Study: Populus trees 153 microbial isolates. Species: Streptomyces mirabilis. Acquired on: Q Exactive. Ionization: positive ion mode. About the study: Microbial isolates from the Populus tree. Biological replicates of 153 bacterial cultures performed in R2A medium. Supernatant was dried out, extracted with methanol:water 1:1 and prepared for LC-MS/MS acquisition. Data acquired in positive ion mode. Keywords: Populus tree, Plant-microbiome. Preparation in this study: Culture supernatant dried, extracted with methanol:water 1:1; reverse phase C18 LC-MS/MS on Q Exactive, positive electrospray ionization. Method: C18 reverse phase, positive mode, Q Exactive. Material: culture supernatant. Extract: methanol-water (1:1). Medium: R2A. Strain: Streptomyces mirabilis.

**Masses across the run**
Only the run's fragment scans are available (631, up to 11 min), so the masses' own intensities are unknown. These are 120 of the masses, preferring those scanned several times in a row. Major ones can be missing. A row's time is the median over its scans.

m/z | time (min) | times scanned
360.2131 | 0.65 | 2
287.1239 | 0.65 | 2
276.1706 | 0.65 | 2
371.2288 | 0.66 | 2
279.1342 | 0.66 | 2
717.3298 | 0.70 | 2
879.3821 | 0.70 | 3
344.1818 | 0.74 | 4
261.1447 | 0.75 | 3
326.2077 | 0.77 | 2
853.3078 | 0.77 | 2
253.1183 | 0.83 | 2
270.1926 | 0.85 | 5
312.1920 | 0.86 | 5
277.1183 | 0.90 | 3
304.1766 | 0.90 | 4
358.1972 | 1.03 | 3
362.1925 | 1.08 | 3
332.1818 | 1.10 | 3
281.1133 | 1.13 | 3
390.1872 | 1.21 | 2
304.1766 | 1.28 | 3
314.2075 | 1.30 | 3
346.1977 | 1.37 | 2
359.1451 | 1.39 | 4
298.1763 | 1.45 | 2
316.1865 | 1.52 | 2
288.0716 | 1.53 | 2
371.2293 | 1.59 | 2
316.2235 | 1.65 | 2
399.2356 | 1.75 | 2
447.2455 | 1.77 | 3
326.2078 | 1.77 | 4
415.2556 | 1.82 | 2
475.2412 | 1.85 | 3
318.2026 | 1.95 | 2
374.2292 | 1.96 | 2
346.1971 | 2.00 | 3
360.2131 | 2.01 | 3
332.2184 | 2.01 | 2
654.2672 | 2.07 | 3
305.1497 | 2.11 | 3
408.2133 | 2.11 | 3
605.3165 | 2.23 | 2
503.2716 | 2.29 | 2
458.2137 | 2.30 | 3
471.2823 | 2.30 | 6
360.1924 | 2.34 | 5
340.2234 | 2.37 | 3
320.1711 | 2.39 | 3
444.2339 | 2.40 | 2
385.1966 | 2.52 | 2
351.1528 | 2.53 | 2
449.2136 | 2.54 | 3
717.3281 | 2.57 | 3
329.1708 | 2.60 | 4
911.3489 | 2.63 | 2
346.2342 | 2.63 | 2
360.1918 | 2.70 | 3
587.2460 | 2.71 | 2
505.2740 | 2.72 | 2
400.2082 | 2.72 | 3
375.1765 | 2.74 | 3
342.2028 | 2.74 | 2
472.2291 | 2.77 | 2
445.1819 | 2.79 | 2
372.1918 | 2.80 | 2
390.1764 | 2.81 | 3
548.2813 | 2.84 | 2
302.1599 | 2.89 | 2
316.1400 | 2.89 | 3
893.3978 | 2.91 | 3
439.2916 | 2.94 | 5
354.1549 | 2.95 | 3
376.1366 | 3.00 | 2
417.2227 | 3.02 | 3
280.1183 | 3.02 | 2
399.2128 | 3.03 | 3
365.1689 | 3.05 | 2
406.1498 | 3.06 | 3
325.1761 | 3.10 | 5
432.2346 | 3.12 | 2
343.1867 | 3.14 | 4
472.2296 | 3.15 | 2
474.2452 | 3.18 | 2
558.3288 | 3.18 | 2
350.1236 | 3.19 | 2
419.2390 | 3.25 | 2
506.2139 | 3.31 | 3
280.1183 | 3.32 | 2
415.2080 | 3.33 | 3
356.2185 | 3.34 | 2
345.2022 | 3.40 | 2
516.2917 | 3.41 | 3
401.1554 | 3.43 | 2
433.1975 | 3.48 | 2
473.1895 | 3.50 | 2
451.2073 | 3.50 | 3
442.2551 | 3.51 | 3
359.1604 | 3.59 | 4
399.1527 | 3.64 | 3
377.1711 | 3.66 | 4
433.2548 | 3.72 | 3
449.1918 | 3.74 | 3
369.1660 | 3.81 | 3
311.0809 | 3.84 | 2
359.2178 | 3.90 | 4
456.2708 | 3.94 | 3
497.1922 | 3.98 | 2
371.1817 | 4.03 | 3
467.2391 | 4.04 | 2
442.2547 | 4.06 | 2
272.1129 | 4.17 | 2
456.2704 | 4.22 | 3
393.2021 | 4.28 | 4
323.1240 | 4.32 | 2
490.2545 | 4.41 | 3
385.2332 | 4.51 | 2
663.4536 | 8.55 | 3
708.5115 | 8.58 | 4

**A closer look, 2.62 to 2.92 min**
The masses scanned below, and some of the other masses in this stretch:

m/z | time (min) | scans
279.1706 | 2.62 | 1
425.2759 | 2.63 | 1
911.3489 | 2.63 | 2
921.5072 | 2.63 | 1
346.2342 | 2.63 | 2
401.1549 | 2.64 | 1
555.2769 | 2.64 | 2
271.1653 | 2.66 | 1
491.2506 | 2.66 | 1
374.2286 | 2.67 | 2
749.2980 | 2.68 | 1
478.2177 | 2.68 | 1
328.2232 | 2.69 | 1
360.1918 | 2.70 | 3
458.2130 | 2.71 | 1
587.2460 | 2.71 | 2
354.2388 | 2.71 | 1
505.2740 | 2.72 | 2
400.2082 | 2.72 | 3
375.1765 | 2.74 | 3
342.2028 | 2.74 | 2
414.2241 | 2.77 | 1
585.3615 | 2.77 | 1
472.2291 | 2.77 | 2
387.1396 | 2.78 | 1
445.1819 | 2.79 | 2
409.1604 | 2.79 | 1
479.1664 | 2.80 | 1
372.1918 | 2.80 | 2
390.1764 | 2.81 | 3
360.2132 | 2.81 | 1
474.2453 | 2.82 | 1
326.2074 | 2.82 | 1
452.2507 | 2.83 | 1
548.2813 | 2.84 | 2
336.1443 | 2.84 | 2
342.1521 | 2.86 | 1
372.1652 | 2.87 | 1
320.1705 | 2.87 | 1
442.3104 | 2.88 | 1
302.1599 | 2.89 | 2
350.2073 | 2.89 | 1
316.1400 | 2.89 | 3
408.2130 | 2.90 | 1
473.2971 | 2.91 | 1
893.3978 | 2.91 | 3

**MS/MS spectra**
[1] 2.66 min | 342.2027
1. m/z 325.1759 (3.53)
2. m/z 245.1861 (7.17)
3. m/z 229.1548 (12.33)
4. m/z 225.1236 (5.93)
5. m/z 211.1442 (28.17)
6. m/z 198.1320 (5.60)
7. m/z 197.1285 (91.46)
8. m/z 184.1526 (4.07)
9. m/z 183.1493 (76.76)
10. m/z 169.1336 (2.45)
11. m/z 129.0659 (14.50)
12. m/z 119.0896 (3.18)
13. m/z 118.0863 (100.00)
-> Ion formula probably C16H28N3O5+. A better scan would help confirm this.
Fragment ions: 118.0863: C5H12NO2+; 129.0659: C5H9N2O2+; 183.1493: C10H19N2O+ (loss of C6H9NO4); 197.1285: C10H17N2O2+ (loss of C6H11NO3); 211.1442: C11H19N2O2+ (loss of C5H9NO3); 225.1236: C11H17N2O3+ (loss of C5H11NO2); 229.1548: C11H21N2O3+ (loss of C5H7NO2); 245.1861: C12H25N2O3+ (loss of C4H3NO2)

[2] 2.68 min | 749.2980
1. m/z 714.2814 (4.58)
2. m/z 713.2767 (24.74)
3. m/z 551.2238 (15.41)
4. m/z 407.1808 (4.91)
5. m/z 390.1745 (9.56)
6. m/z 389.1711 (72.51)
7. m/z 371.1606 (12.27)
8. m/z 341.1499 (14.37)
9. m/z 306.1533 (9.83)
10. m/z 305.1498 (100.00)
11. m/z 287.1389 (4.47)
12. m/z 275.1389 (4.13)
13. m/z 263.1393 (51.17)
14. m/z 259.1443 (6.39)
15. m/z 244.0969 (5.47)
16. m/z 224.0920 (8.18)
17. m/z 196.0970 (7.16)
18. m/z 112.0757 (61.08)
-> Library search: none. Formula: undetermined. Precursor loses 2 H2O to 713.2767. Fragments with one fitting formula: 112.0757 C6H10NO+.

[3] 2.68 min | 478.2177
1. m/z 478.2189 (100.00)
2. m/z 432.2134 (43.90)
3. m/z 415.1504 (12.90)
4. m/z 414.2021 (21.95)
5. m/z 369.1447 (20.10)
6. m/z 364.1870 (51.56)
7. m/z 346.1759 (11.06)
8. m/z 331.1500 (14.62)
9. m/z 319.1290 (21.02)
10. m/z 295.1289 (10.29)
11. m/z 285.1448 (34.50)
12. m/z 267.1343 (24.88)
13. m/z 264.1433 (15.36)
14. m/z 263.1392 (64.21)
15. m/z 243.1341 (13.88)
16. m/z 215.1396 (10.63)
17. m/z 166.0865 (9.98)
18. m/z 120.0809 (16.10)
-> Ion C23H32N3O8+, likely [M+H]+ of C23H31N3O8; structure open.
Fragment ions: 120.0809: C8H10N+; 166.0865: C9H12NO2+; 215.1396: C10H19N2O3+; 243.1341: C11H19N2O4+; 263.1392: C14H19N2O3+; 267.1343: C13H19N2O4+; 285.1448: C13H21N2O5+ (loss of C10H11NO3); 295.1289: C14H19N2O5+ (loss of C9H13NO3); 319.1290: C16H19N2O5+ (loss of C7H13NO3); 331.1500: C14H23N2O7+ (loss of C9H9NO); 346.1759: C18H24N3O4+ (loss of C5H8O4); 364.1870: C18H26N3O5+ (loss of C5H6O3); 369.1447: C20H21N2O5+; 414.2021: C22H28N3O5+ (loss of CH2O2 + H2O); 415.1504: C21H23N2O7+; 432.2134: C22H30N3O6+ (loss of CH2O2); 478.2189: C23H32N3O8+ precursor

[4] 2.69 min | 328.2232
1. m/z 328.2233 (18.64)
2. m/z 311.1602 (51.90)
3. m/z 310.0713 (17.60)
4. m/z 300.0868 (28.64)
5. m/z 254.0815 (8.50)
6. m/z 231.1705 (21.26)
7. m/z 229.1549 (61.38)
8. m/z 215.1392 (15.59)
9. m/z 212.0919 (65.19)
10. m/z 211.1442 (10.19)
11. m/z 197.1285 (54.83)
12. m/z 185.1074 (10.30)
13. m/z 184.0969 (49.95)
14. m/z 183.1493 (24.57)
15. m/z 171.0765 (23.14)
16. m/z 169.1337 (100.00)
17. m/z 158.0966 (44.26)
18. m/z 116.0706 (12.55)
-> Tentatively CCC(C)C(NC(=O)C1CCCN1C(=O)C(N)C(C)C)C(=O)O or a related isomer (C16H29N3O4, [M+H]+).
Fragment ions: 116.0706: C5H10NO2+; 158.0966: C11H12N+; 169.1337: C9H17N2O+ (loss of C7H13NO3); 171.0765: C7H11N2O3+ (loss of C9H19NO); 183.1493: C10H19N2O+ (loss of C6H11NO3); 184.0969: C9H14NO3+ (loss of C7H16N2O); 197.1285: C10H17N2O2+ (loss of C6H13NO2); 211.1442: C11H19N2O2+ (loss of C5H11NO2); 212.0919: C10H14NO4+ (loss of C6H16N2); 215.1392: C10H19N2O3+ (loss of C6H11NO); 229.1549: C11H21N2O3+ (loss of C5H9NO); 231.1705: C11H23N2O3+ (loss of C5H7NO); 328.2233: C16H30N3O4+ precursor

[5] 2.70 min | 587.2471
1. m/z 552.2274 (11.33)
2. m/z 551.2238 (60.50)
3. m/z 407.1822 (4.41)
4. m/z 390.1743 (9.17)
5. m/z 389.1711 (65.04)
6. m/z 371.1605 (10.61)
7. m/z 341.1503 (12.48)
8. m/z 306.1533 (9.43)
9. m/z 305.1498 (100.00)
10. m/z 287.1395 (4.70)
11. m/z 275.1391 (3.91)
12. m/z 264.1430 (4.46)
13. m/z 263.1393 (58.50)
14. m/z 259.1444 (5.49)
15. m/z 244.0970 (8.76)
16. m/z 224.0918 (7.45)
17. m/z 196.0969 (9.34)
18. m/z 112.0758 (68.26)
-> Ion C26H39N2O13+, likely [M+H]+ of C26H38N2O13; structure open.
Fragment ions: 112.0758: C6H10NO+; 196.0969: C10H14NO3+; 224.0918: C11H14NO4+; 244.0970: C14H14NO3+; 259.1444: C15H19N2O2+; 263.1393: C14H19N2O3+; 287.1395: C16H19N2O3+; 305.1498: C16H21N2O4+; 389.1711: C20H25N2O6+ (loss of C6H14O7); 407.1822: C20H27N2O7+ (loss of C6H12O6); 551.2238: C26H35N2O11+ (loss of 2 H2O)

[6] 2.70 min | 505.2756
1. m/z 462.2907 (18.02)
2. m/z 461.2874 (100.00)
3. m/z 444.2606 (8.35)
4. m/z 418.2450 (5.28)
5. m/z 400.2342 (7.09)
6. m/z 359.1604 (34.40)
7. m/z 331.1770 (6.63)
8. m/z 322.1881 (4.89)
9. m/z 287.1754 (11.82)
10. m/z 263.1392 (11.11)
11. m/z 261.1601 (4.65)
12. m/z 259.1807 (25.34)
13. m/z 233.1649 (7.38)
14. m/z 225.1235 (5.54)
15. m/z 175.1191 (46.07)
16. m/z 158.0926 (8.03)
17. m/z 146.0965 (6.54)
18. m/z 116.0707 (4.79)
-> Ion formula probably C24H37N6O6+. A better scan would help confirm this.
Fragment ions: 116.0707: C5H10NO2+; 146.0965: C10H12N+; 158.0926: C6H12N3O2+; 175.1191: C6H15N4O2+; 225.1235: C11H17N2O3+; 233.1649: C14H21N2O+; 259.1807: C16H23N2O+; 261.1601: C15H21N2O2+; 263.1392: C14H19N2O3+; 287.1754: C17H23N2O2+; 322.1881: C15H24N5O3+ (loss of C9H13NO3); 331.1770: C17H23N4O3+ (loss of C7H14N2O3); 359.1604: C19H23N2O5+ (loss of C5H14N4O); 400.2342: C21H30N5O3+ (loss of C3H7NO3); 418.2450: C21H32N5O4+ (loss of C3H5NO2); 444.2606: C23H34N5O4+ (loss of CH3NO2); 461.2874: C23H37N6O4+ (loss of CO2)

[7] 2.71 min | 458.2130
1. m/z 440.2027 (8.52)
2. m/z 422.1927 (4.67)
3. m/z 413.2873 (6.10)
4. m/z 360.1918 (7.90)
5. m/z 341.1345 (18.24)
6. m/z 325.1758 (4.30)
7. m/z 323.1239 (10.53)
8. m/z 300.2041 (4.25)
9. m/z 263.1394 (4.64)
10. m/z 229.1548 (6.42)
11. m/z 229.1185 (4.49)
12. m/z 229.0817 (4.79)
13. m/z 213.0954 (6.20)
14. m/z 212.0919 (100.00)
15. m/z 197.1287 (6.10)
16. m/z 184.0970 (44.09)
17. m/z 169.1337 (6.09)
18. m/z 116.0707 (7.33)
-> Ion C20H32N3O9+, likely [M+H]+ of C20H31N3O9; structure open.
Fragment ions: 116.0707: C5H10NO2+; 169.1337: C9H17N2O+; 184.0970: C9H14NO3+; 197.1287: C10H17N2O2+; 212.0919: C10H14NO4+; 229.0817: C9H13N2O5+; 229.1185: C10H17N2O4+; 229.1548: C11H21N2O3+; 263.1394: C14H19N2O3+ (loss of C6H13NO6); 323.1239: C15H19N2O6+ (loss of C5H13NO3); 325.1758: C16H25N2O5+ (loss of C4H7NO4); 341.1345: C15H21N2O7+ (loss of C5H11NO2); 360.1918: C19H26N3O4+; 422.1927: C20H28N3O7+ (loss of 2 H2O); 440.2027: C20H30N3O8+ (loss of H2O)

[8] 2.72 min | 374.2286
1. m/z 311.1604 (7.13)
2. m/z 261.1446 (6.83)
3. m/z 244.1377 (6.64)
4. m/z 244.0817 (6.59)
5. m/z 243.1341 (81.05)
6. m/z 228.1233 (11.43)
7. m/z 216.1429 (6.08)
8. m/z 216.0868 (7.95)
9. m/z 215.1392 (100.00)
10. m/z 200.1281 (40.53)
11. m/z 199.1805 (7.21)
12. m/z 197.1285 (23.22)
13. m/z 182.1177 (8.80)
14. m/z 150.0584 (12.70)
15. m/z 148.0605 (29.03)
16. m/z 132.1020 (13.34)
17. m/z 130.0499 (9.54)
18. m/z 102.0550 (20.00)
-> Tentatively Leu-Glu-Ile, CCC(C)C(NC(=O)C(CCC(=O)O)NC(=O)C(N)CC(C)C)C(=O)O or a related isomer (C17H31N3O6, [M+H]+).
Fragment ions: 102.0550: C4H8NO2+; 130.0499: C5H8NO3+; 132.1020: C6H14NO2+; 148.0605: C5H10NO4+; 182.1177: C10H16NO2+ (loss of C7H16N2O4); 197.1285: C10H17N2O2+ (loss of C7H15NO4); 199.1805: C11H23N2O+ (loss of C6H9NO5); 200.1281: C10H18NO3+ (loss of C7H14N2O3); 215.1392: C10H19N2O3+ (loss of C7H13NO3); 216.0868: C9H14NO5+ (loss of C8H18N2O); 228.1233: C11H18NO4+ (loss of C6H14N2O2); 243.1341: C11H19N2O4+ (loss of C6H13NO2); 244.0817: C10H14NO6+ (loss of C7H18N2); 261.1446: C11H21N2O5+ (loss of C6H11NO); 311.1604: C15H23N2O5+

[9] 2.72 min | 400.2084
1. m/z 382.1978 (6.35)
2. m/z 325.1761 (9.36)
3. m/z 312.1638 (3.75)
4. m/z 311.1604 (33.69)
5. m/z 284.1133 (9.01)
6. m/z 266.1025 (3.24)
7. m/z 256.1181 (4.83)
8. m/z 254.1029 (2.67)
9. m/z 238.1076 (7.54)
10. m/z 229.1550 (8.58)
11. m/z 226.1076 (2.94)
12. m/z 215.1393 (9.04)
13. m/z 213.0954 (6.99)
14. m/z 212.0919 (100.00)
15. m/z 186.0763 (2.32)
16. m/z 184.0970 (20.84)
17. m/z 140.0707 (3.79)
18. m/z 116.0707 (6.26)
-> Ion C18H30N3O7+, likely [M+H]+ of C18H29N3O7; structure open.
Fragment ions: 116.0707: C5H10NO2+; 184.0970: C9H14NO3+; 212.0919: C10H14NO4+ (loss of C8H16N2O3); 215.1393: C10H19N2O3+ (loss of C8H11NO4); 229.1550: C11H21N2O3+ (loss of C7H9NO4); 238.1076: C12H16NO4+ (loss of C6H14N2O3); 256.1181: C12H18NO5+ (loss of C6H12N2O2); 284.1133: C13H18NO6+ (loss of C5H12N2O); 311.1604: C15H23N2O5+ (loss of C3H7NO2); 325.1761: C16H25N2O5+ (loss of C2H5NO2); 382.1978: C18H28N3O6+ (loss of H2O)

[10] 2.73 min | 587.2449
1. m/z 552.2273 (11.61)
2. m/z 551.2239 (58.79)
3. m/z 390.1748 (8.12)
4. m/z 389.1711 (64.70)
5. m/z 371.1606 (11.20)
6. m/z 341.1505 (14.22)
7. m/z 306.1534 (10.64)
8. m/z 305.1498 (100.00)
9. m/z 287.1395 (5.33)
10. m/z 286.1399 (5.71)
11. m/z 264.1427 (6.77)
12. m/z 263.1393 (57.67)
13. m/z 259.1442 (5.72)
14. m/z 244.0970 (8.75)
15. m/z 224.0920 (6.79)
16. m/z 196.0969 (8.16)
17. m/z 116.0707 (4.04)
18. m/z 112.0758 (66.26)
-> Ion C26H39N2O13+, likely [M+H]+ of C26H38N2O13; structure open.
Fragment ions: 112.0758: C6H10NO+; 116.0707: C5H10NO2+; 196.0969: C10H14NO3+; 224.0920: C11H14NO4+; 244.0970: C14H14NO3+; 259.1442: C15H19N2O2+; 263.1393: C14H19N2O3+; 287.1395: C16H19N2O3+; 305.1498: C16H21N2O4+; 389.1711: C20H25N2O6+ (loss of C6H14O7); 551.2239: C26H35N2O11+ (loss of 2 H2O)

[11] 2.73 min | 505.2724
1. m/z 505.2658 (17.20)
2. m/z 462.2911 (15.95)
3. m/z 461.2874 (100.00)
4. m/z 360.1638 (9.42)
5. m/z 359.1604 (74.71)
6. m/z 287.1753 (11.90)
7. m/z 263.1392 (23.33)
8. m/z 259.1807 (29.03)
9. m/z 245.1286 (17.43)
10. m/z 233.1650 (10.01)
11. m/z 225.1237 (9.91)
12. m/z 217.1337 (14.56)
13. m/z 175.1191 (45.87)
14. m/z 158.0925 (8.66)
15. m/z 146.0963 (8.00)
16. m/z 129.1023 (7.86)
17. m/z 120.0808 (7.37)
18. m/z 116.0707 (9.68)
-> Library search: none. Formula: undetermined. Fragments with one fitting formula: 158.0925 C6H12N3O2+, 146.0963 C10H12N+, 129.1023 C6H13N2O+, 120.0808 C8H10N+, 116.0707 C5H10NO2+.

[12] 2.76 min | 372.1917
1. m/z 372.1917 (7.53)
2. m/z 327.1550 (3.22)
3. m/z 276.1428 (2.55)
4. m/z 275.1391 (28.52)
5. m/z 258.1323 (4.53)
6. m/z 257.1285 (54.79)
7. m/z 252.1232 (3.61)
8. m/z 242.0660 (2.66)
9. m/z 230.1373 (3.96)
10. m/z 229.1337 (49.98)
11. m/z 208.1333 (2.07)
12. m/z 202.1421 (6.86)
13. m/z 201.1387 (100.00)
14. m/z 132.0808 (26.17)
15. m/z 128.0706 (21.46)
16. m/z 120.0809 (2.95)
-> Ion C20H26N3O4+, likely [M+H]+ of C20H25N3O4; structure open.
Fragment ions: 128.0706: C6H10NO2+; 132.0808: C9H10N+; 201.1387: C13H17N2+ (loss of C7H9NO4); 229.1337: C14H17N2O+ (loss of C6H9NO3); 257.1285: C15H17N2O2+ (loss of C5H9NO2); 275.1391: C15H19N2O3+ (loss of C5H7NO); 372.1917: C20H26N3O4+ precursor

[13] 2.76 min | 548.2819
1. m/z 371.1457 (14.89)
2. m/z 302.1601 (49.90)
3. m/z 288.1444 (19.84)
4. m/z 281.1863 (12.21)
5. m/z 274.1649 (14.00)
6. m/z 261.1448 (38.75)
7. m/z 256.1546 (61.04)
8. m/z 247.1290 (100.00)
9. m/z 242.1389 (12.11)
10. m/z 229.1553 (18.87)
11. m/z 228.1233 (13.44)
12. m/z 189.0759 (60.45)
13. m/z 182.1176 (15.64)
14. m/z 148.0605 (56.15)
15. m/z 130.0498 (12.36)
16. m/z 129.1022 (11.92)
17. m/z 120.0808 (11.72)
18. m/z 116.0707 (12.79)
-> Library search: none. Ranked ion formulas (unconfirmed): C24H42N3O11+ 0.54. If right, neutral C24H41N3O11, [M+H]+. If C24H42N3O11+: assigned ions: 371.1457 C16H23N2O8+, 302.1601 C14H24NO6+, 288.1444 C13H22NO6+, 281.1863 C15H25N2O3+, 274.1649 C13H24NO5+, 261.1448 C11H21N2O5+, 256.1546 C13H22NO4+, 247.1290 C10H19N2O5+, 242.1389 C12H20NO4+, 229.1553 C11H21N2O3+, 228.1233 C11H18NO4+, 189.0759 C8H13O5+, 182.1176 C10H16NO2+, 148.0605 C5H10NO4+, 130.0498 C5H8NO3+, 129.1022 C6H13N2O+, 120.0808 C8H10N+, 116.0707 C5H10NO2+.

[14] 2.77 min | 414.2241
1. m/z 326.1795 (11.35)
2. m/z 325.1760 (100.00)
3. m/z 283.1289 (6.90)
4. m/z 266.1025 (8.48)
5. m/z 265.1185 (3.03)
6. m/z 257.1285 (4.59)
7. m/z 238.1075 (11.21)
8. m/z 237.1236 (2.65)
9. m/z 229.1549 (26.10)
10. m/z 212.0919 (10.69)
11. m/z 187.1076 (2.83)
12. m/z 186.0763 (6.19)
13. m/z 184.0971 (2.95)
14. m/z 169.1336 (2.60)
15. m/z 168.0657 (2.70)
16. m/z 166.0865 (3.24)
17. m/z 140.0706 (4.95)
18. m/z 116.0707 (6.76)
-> Ion C19H32N3O7+, likely [M+H]+ of C19H31N3O7; structure open.
Fragment ions: 116.0707: C5H10NO2+; 140.0706: C7H10NO2+; 186.0763: C8H12NO4+; 212.0919: C10H14NO4+; 229.1549: C11H21N2O3+ (loss of C8H11NO4); 238.1075: C12H16NO4+ (loss of C7H16N2O3); 266.1025: C13H16NO5+ (loss of C6H16N2O2); 283.1289: C13H19N2O5+ (loss of C6H13NO2); 325.1760: C16H25N2O5+ (loss of C3H7NO2)

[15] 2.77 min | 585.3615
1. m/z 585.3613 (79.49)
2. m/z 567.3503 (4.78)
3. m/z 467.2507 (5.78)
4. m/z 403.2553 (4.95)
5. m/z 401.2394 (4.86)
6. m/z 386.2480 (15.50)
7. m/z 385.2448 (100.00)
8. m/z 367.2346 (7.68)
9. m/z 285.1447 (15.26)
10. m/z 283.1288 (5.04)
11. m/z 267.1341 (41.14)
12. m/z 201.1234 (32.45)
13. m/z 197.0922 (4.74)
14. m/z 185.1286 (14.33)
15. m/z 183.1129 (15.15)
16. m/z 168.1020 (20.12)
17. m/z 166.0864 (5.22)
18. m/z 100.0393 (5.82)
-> [M+H]+, C27H48N6O8, N1CCCCCNC(=O)CCC(=O)N(O)CCCCCNC(=O)CCC(=O)N(O)CCCCCNC(=O)CCC1=O, dehydroxynocardamine [level 2].
Fragment ions: 100.0393: C4H6NO2+; 166.0864: C9H12NO2+; 168.1020: C9H14NO2+; 183.1129: C9H15N2O2+; 185.1286: C9H17N2O2+; 201.1234: C9H17N2O3+; 267.1341: C13H19N2O4+; 283.1288: C13H19N2O5+; 285.1447: C13H21N2O5+; 367.2346: C18H31N4O4+; 385.2448: C18H33N4O5+; 401.2394: C18H33N4O6+ (loss of C9H16N2O2); 403.2553: C18H35N4O6+ (loss of C9H14N2O2); 467.2507: C22H35N4O7+ (loss of C5H14N2O); 585.3613: C27H49N6O8+ precursor

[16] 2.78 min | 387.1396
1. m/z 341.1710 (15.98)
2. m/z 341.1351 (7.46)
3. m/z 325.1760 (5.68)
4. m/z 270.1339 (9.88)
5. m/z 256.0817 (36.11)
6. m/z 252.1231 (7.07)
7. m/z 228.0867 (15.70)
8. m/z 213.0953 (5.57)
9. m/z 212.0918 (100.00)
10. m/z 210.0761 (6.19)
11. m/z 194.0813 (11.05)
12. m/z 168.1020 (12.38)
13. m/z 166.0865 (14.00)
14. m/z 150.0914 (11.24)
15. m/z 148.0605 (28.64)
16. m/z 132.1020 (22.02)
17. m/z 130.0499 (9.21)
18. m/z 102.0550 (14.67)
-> Ion C16H23N2O9+, likely [M+H]+ of C16H22N2O9; structure open.
Fragment ions: 102.0550: C4H8NO2+; 130.0499: C5H8NO3+; 132.1020: C6H14NO2+; 148.0605: C5H10NO4+; 150.0914: C9H12NO+; 166.0865: C9H12NO2+; 168.1020: C9H14NO2+; 194.0813: C10H12NO3+ (loss of C6H11NO6); 210.0761: C10H12NO4+ (loss of C6H11NO5); 212.0918: C10H14NO4+ (loss of C6H9NO5); 228.0867: C10H14NO5+ (loss of C6H9NO4); 252.1231: C13H18NO4+ (loss of C3H5NO5); 256.0817: C11H14NO6+ (loss of C5H9NO3); 270.1339: C13H20NO5+ (loss of C3H3NO4); 341.1351: C15H21N2O7+ (loss of CH2O2)

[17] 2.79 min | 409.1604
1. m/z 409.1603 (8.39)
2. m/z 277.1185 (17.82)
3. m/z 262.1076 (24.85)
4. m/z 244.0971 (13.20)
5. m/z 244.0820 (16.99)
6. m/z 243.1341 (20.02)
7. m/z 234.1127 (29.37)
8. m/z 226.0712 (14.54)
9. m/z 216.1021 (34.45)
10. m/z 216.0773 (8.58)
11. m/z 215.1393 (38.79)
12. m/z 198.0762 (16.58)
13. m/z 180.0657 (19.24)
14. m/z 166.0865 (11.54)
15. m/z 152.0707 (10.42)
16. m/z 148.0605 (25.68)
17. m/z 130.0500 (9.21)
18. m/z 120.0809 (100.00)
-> Tentatively O=C(O)CCCC(=O)NC(CCC(=O)O)C(=O)NC(Cc1ccccc1)C(=O)O or a related isomer (C19H24N2O8, [M+H]+). Class: Carboxylic acids and derivatives.
Fragment ions: 120.0809: C8H10N+; 130.0500: C5H8NO3+; 148.0605: C5H10NO4+; 152.0707: C8H10NO2+; 166.0865: C9H12NO2+; 180.0657: C9H10NO3+; 198.0762: C9H12NO4+; 215.1393: C10H19N2O3+ (loss of C9H6O5); 216.1021: C13H14NO2+ (loss of C6H11NO6); 226.0712: C10H12NO5+ (loss of C9H13NO3); 234.1127: C13H16NO3+ (loss of C6H9NO5); 243.1341: C11H19N2O4+ (loss of C8H6O4); 244.0820: C10H14NO6+ (loss of C9H11NO2); 244.0971: C14H14NO3+ (loss of C5H11NO5); 262.1076: C14H16NO4+ (loss of C5H9NO4); 277.1185: C14H17N2O4+ (loss of C5H8O4); 409.1603: C19H25N2O8+ precursor
Structure candidates for C19H24N2O8 [M+H]+, most likely first: O=C(O)CCCC(=O)NC(CCC(=O)O)C(=O)NC(Cc1ccccc1)C(=O)O (0.33); not listed (0.67)

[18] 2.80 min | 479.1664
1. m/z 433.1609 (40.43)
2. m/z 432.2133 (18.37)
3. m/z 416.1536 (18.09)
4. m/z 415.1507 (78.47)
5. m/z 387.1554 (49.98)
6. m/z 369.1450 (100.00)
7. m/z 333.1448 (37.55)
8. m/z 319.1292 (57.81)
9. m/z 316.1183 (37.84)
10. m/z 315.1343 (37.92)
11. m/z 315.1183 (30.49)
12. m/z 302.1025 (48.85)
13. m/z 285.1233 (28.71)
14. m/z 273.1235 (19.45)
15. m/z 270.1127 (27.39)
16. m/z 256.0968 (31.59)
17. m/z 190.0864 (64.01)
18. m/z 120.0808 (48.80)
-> Ion C22H27N2O10+, likely [M+H]+ of C22H26N2O10; structure open.
Fragment ions: 120.0808: C8H10N+; 190.0864: C11H12NO2+; 256.0968: C15H14NO3+; 270.1127: C16H16NO3+; 273.1235: C15H17N2O3+; 285.1233: C16H17N2O3+ (loss of C6H10O7); 302.1025: C16H16NO5+ (loss of C6H11NO5); 315.1183: C13H19N2O7+ (loss of C9H8O3); 315.1343: C17H19N2O4+ (loss of C5H8O6); 316.1183: C17H18NO5+ (loss of C5H9NO5); 319.1292: C16H19N2O5+ (loss of C6H8O5); 333.1448: C17H21N2O5+ (loss of C5H6O5); 369.1450: C20H21N2O5+ (loss of C2H6O5); 387.1554: C20H23N2O6+ (loss of C2H4O4); 415.1507: C21H23N2O7+ (loss of CH2O2 + H2O); 433.1609: C21H25N2O8+ (loss of CH2O2)

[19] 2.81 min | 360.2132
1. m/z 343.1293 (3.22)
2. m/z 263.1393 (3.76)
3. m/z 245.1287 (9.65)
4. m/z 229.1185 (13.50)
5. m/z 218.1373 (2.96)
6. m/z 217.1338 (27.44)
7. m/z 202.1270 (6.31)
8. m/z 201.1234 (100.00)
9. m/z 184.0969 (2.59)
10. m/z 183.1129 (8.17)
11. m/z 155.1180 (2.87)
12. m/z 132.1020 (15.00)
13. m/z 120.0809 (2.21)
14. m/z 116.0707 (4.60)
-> Ion C16H30N3O6+, likely [M+H]+ of C16H29N3O6; structure open.
Fragment ions: 116.0707: C5H10NO2+; 132.1020: C6H14NO2+; 183.1129: C9H15N2O2+ (loss of C7H15NO4); 201.1234: C9H17N2O3+ (loss of C7H13NO3); 217.1338: C13H17N2O+; 229.1185: C10H17N2O4+ (loss of C6H13NO2); 245.1287: C14H17N2O2+

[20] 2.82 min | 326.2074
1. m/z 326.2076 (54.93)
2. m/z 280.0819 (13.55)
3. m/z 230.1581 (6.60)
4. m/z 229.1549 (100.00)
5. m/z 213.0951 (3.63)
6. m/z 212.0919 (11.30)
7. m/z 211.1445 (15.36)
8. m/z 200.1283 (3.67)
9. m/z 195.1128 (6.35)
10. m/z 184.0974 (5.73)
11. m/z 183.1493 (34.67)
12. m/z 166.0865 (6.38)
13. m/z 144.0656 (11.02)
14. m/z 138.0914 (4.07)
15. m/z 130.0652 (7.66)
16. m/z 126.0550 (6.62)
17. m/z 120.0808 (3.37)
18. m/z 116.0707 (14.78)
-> Ion C16H28N3O4+, likely [M+H]+ of C16H27N3O4; structure open. Class: Polypeptides.
Fragment ions: 116.0707: C5H10NO2+; 126.0550: C6H8NO2+; 130.0652: C9H8N+; 138.0914: C8H12NO+ (loss of C8H16N2O3); 144.0656: C6H10NO3+ (loss of C10H18N2O); 166.0865: C9H12NO2+ (loss of C7H16N2O2); 183.1493: C10H19N2O+ (loss of C6H9NO3); 184.0974: C9H14NO3+ (loss of C7H14N2O); 195.1128: C10H15N2O2+ (loss of C6H13NO2); 211.1445: C11H19N2O2+ (loss of C5H9NO2); 212.0919: C10H14NO4+ (loss of C6H14N2); 229.1549: C11H21N2O3+ (loss of C5H7NO); 326.2076: C16H28N3O4+ precursor
Structure candidates for C16H27N3O4 [M+H]+, most likely first: Pro-Ile-Pro, CCC(C)C(NC(=O)C1CCCN1)C(=O)N1CCCC1C(=O)O (0.20); Pro-Pro-Ile, CCC(C)C(NC(=O)C1CCCN1C(=O)C1CCCN1)C(=O)O (0.11); Pro-Leu-Pro, CC(C)CC(NC(=O)C1CCCN1)C(=O)N1CCCC1C(=O)O (0.08); Pro-Pro-Leu, CC(C)CC(NC(=O)C1CCCN1C(=O)C1CCCN1)C(=O)O (0.05); not listed (0.56)

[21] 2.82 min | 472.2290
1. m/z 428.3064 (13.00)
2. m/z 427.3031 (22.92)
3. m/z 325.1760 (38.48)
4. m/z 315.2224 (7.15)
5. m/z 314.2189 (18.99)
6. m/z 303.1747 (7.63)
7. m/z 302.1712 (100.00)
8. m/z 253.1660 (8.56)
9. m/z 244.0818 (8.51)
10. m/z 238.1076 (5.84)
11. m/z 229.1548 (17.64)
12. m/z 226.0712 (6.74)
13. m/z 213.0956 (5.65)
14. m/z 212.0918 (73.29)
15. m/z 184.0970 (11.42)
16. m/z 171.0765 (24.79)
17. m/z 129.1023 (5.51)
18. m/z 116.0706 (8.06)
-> Ion C21H34N3O9+, likely [M+H]+ of C21H33N3O9; structure open. A better scan would help confirm this.
Fragment ions: 116.0706: C5H10NO2+; 129.1023: C6H13N2O+; 171.0765: C7H11N2O3+; 184.0970: C9H14NO3+; 212.0918: C10H14NO4+; 226.0712: C10H12NO5+; 229.1548: C11H21N2O3+; 238.1076: C12H16NO4+; 244.0818: C10H14NO6+; 302.1712: C13H24N3O5+ (loss of C8H10O4); 325.1760: C16H25N2O5+ (loss of C5H9NO4)

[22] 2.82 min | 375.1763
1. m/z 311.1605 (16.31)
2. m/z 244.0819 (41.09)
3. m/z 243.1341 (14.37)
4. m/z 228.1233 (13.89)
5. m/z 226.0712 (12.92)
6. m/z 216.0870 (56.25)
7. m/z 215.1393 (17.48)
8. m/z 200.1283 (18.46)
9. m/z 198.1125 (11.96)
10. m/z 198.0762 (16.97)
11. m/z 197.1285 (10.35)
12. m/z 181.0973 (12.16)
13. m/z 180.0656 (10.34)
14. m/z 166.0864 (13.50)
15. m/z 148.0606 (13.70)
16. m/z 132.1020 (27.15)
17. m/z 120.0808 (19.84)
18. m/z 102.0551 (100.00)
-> Ion C16H27N2O8+, likely [M+H]+ of C16H26N2O8; structure open. Class: Carboxylic acids and derivatives.
Fragment ions: 102.0551: C4H8NO2+; 120.0808: C8H10N+; 132.1020: C6H14NO2+; 148.0606: C5H10NO4+; 166.0864: C9H12NO2+; 180.0656: C9H10NO3+ (loss of C7H17NO5); 181.0973: C9H13N2O2+ (loss of C7H14O6); 197.1285: C10H17N2O2+ (loss of C6H10O6); 198.0762: C9H12NO4+ (loss of C7H15NO4); 198.1125: C10H16NO3+ (loss of C6H11NO5); 200.1283: C10H18NO3+ (loss of C6H9NO5); 215.1393: C10H19N2O3+ (loss of C6H8O5); 216.0870: C9H14NO5+ (loss of C7H13NO3); 226.0712: C10H12NO5+ (loss of C6H15NO3); 228.1233: C11H18NO4+ (loss of C5H9NO4); 243.1341: C11H19N2O4+ (loss of C5H8O4); 244.0819: C10H14NO6+ (loss of C6H13NO2); 311.1605: C15H23N2O5+ (loss of CH2O2 + H2O)

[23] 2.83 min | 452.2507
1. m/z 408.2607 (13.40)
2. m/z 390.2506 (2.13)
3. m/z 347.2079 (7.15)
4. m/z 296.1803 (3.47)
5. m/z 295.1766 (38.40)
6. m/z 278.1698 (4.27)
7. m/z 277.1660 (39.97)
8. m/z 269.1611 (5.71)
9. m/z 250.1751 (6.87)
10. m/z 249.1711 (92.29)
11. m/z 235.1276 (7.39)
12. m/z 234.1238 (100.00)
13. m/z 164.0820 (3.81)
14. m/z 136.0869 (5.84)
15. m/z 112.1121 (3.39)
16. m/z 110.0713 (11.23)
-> Ion formula probably C21H34N5O6+.
Fragment ions: 110.0713: C5H8N3+; 136.0869: C7H10N3+; 234.1238: C12H16N3O2+; 249.1711: C13H21N4O+; 269.1611: C12H21N4O3+ (loss of C9H13NO3); 277.1660: C14H21N4O2+ (loss of C7H13NO4); 295.1766: C14H23N4O3+ (loss of C7H11NO3); 347.2079: C18H27N4O3+ (loss of C3H7NO3); 408.2607: C20H34N5O4+ (loss of CO2)

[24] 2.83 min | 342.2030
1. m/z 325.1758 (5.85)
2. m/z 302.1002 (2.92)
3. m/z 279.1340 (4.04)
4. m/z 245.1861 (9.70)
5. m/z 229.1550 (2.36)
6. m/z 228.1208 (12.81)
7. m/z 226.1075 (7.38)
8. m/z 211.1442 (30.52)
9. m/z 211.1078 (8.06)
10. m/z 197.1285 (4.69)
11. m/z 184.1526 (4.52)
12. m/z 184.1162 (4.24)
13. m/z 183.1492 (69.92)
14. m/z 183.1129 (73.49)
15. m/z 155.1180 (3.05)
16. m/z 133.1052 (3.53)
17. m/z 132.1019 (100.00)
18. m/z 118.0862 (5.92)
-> Ion C16H28N3O5+, likely [M+H]+ of C16H27N3O5; structure open.
Fragment ions: 118.0862: C5H12NO2+; 132.1019: C6H14NO2+; 183.1129: C9H15N2O2+ (loss of C7H13NO3); 183.1492: C10H19N2O+ (loss of C6H9NO4); 197.1285: C10H17N2O2+ (loss of C6H11NO3); 211.1078: C10H15N2O3+ (loss of C6H13NO2); 211.1442: C11H19N2O2+ (loss of C5H9NO3); 226.1075: C11H16NO4+ (loss of C5H12N2O); 245.1861: C12H25N2O3+ (loss of C4H3NO2); 279.1340: C14H19N2O4+; 325.1758: C16H25N2O5+ (loss of NH3)

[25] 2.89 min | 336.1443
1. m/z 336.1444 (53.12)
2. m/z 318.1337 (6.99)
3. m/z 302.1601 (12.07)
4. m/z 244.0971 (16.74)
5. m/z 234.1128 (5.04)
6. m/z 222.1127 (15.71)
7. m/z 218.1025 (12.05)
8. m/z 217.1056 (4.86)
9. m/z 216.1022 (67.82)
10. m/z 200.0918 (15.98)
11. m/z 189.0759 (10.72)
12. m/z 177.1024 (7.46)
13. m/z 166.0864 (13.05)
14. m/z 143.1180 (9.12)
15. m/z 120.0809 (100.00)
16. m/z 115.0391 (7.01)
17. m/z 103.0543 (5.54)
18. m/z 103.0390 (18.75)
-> Ion formula C17H22NO6+; adduct and structure open.
Fragment ions: 103.0390: C4H7O3+; 103.0543: C8H7+; 115.0391: C5H7O3+; 120.0809: C8H10N+; 166.0864: C9H12NO2+ (loss of C8H10O4); 189.0759: C8H13O5+ (loss of C9H9NO); 200.0918: C9H14NO4+ (loss of C8H8O2); 216.1022: C13H14NO2+ (loss of C4H8O4); 218.1025: C9H16NO5+ (loss of C8H6O); 222.1127: C12H16NO3+ (loss of C5H6O3); 234.1128: C13H16NO3+ (loss of C4H6O3); 244.0971: C14H14NO3+ (loss of C3H8O3); 318.1337: C17H20NO5+ (loss of H2O); 336.1444: C17H22NO6+ precursor

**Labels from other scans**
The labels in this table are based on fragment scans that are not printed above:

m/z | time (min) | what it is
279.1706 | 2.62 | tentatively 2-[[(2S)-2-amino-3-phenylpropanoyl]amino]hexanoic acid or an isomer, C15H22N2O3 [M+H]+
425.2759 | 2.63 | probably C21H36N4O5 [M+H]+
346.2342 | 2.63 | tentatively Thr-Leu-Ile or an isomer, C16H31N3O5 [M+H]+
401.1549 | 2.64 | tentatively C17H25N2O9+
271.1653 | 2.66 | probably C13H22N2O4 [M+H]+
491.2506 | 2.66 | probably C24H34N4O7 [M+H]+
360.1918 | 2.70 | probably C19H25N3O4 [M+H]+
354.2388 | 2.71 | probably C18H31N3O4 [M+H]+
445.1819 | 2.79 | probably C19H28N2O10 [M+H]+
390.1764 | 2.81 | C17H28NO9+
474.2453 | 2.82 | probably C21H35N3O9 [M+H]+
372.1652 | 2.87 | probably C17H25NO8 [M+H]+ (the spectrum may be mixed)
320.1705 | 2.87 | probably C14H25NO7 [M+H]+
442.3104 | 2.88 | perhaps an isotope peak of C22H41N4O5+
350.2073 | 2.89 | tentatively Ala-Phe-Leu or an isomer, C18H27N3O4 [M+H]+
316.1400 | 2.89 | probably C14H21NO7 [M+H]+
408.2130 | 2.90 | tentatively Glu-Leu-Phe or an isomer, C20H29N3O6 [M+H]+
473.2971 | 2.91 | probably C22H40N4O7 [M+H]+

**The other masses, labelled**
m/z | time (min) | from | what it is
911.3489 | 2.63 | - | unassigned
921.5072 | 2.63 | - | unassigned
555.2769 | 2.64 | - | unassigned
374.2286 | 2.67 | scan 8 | tentatively Leu-Glu-Ile or an isomer, C17H31N3O6 [M+H]+
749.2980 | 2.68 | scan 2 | unassigned
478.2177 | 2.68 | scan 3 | probably C23H31N3O8 [M+H]+
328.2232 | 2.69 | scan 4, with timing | tentatively CCC(C)C(NC(=O)C1CCCN1C(=O)C(N)C(C)C)C(=O)O or an isomer, C16H29N3O4 [M+H]+, though it may just be [M+H-H2O]+ of the molecule that gives 346.2342 (tentatively Thr-Leu-Ile or an isomer)
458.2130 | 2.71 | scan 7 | probably C20H31N3O9 [M+H]+
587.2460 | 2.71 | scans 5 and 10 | probably C26H38N2O13 [M+H]+
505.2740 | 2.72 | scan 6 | tentatively C24H37N6O6+
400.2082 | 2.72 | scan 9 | probably C18H29N3O7 [M+H]+
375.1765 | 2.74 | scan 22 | probably C16H26N2O8 [M+H]+
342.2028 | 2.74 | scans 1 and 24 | probably C16H27N3O5 [M+H]+
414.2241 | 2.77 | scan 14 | probably C19H31N3O7 [M+H]+
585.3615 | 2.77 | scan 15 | putatively dehydroxynocardamine, C27H48N6O8 [M+H]+
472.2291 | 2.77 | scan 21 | probably C21H33N3O9 [M+H]+
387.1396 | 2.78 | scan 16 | probably C16H22N2O9 [M+H]+
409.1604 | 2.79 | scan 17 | tentatively O=C(O)CCCC(=O)NC(CCC(=O)O)C(=O)NC(Cc1ccccc1)C(=O)O or an isomer, C19H24N2O8 [M+H]+
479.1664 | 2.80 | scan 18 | probably C22H26N2O10 [M+H]+
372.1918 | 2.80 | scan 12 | probably C20H25N3O4 [M+H]+
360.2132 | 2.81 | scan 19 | probably C16H29N3O6 [M+H]+
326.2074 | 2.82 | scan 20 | probably C16H27N3O4 [M+H]+
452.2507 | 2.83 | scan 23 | tentatively C21H34N5O6+
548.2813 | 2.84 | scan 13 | unassigned
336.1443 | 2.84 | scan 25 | C17H22NO6+
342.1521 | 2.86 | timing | probably [M+Na]+ of the molecule that gives 320.1705 (C14H25NO7)
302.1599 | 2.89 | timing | probably [M+H-H2O]+ of the molecule that gives 320.1705 (C14H25NO7)
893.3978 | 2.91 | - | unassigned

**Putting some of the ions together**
- At 2.87 min, 3 masses probably come from one molecule, C14H25NO7: 320.1705 [M+H]+, 342.1521 [M+Na]+ and 302.1599 [M+H-H2O]+.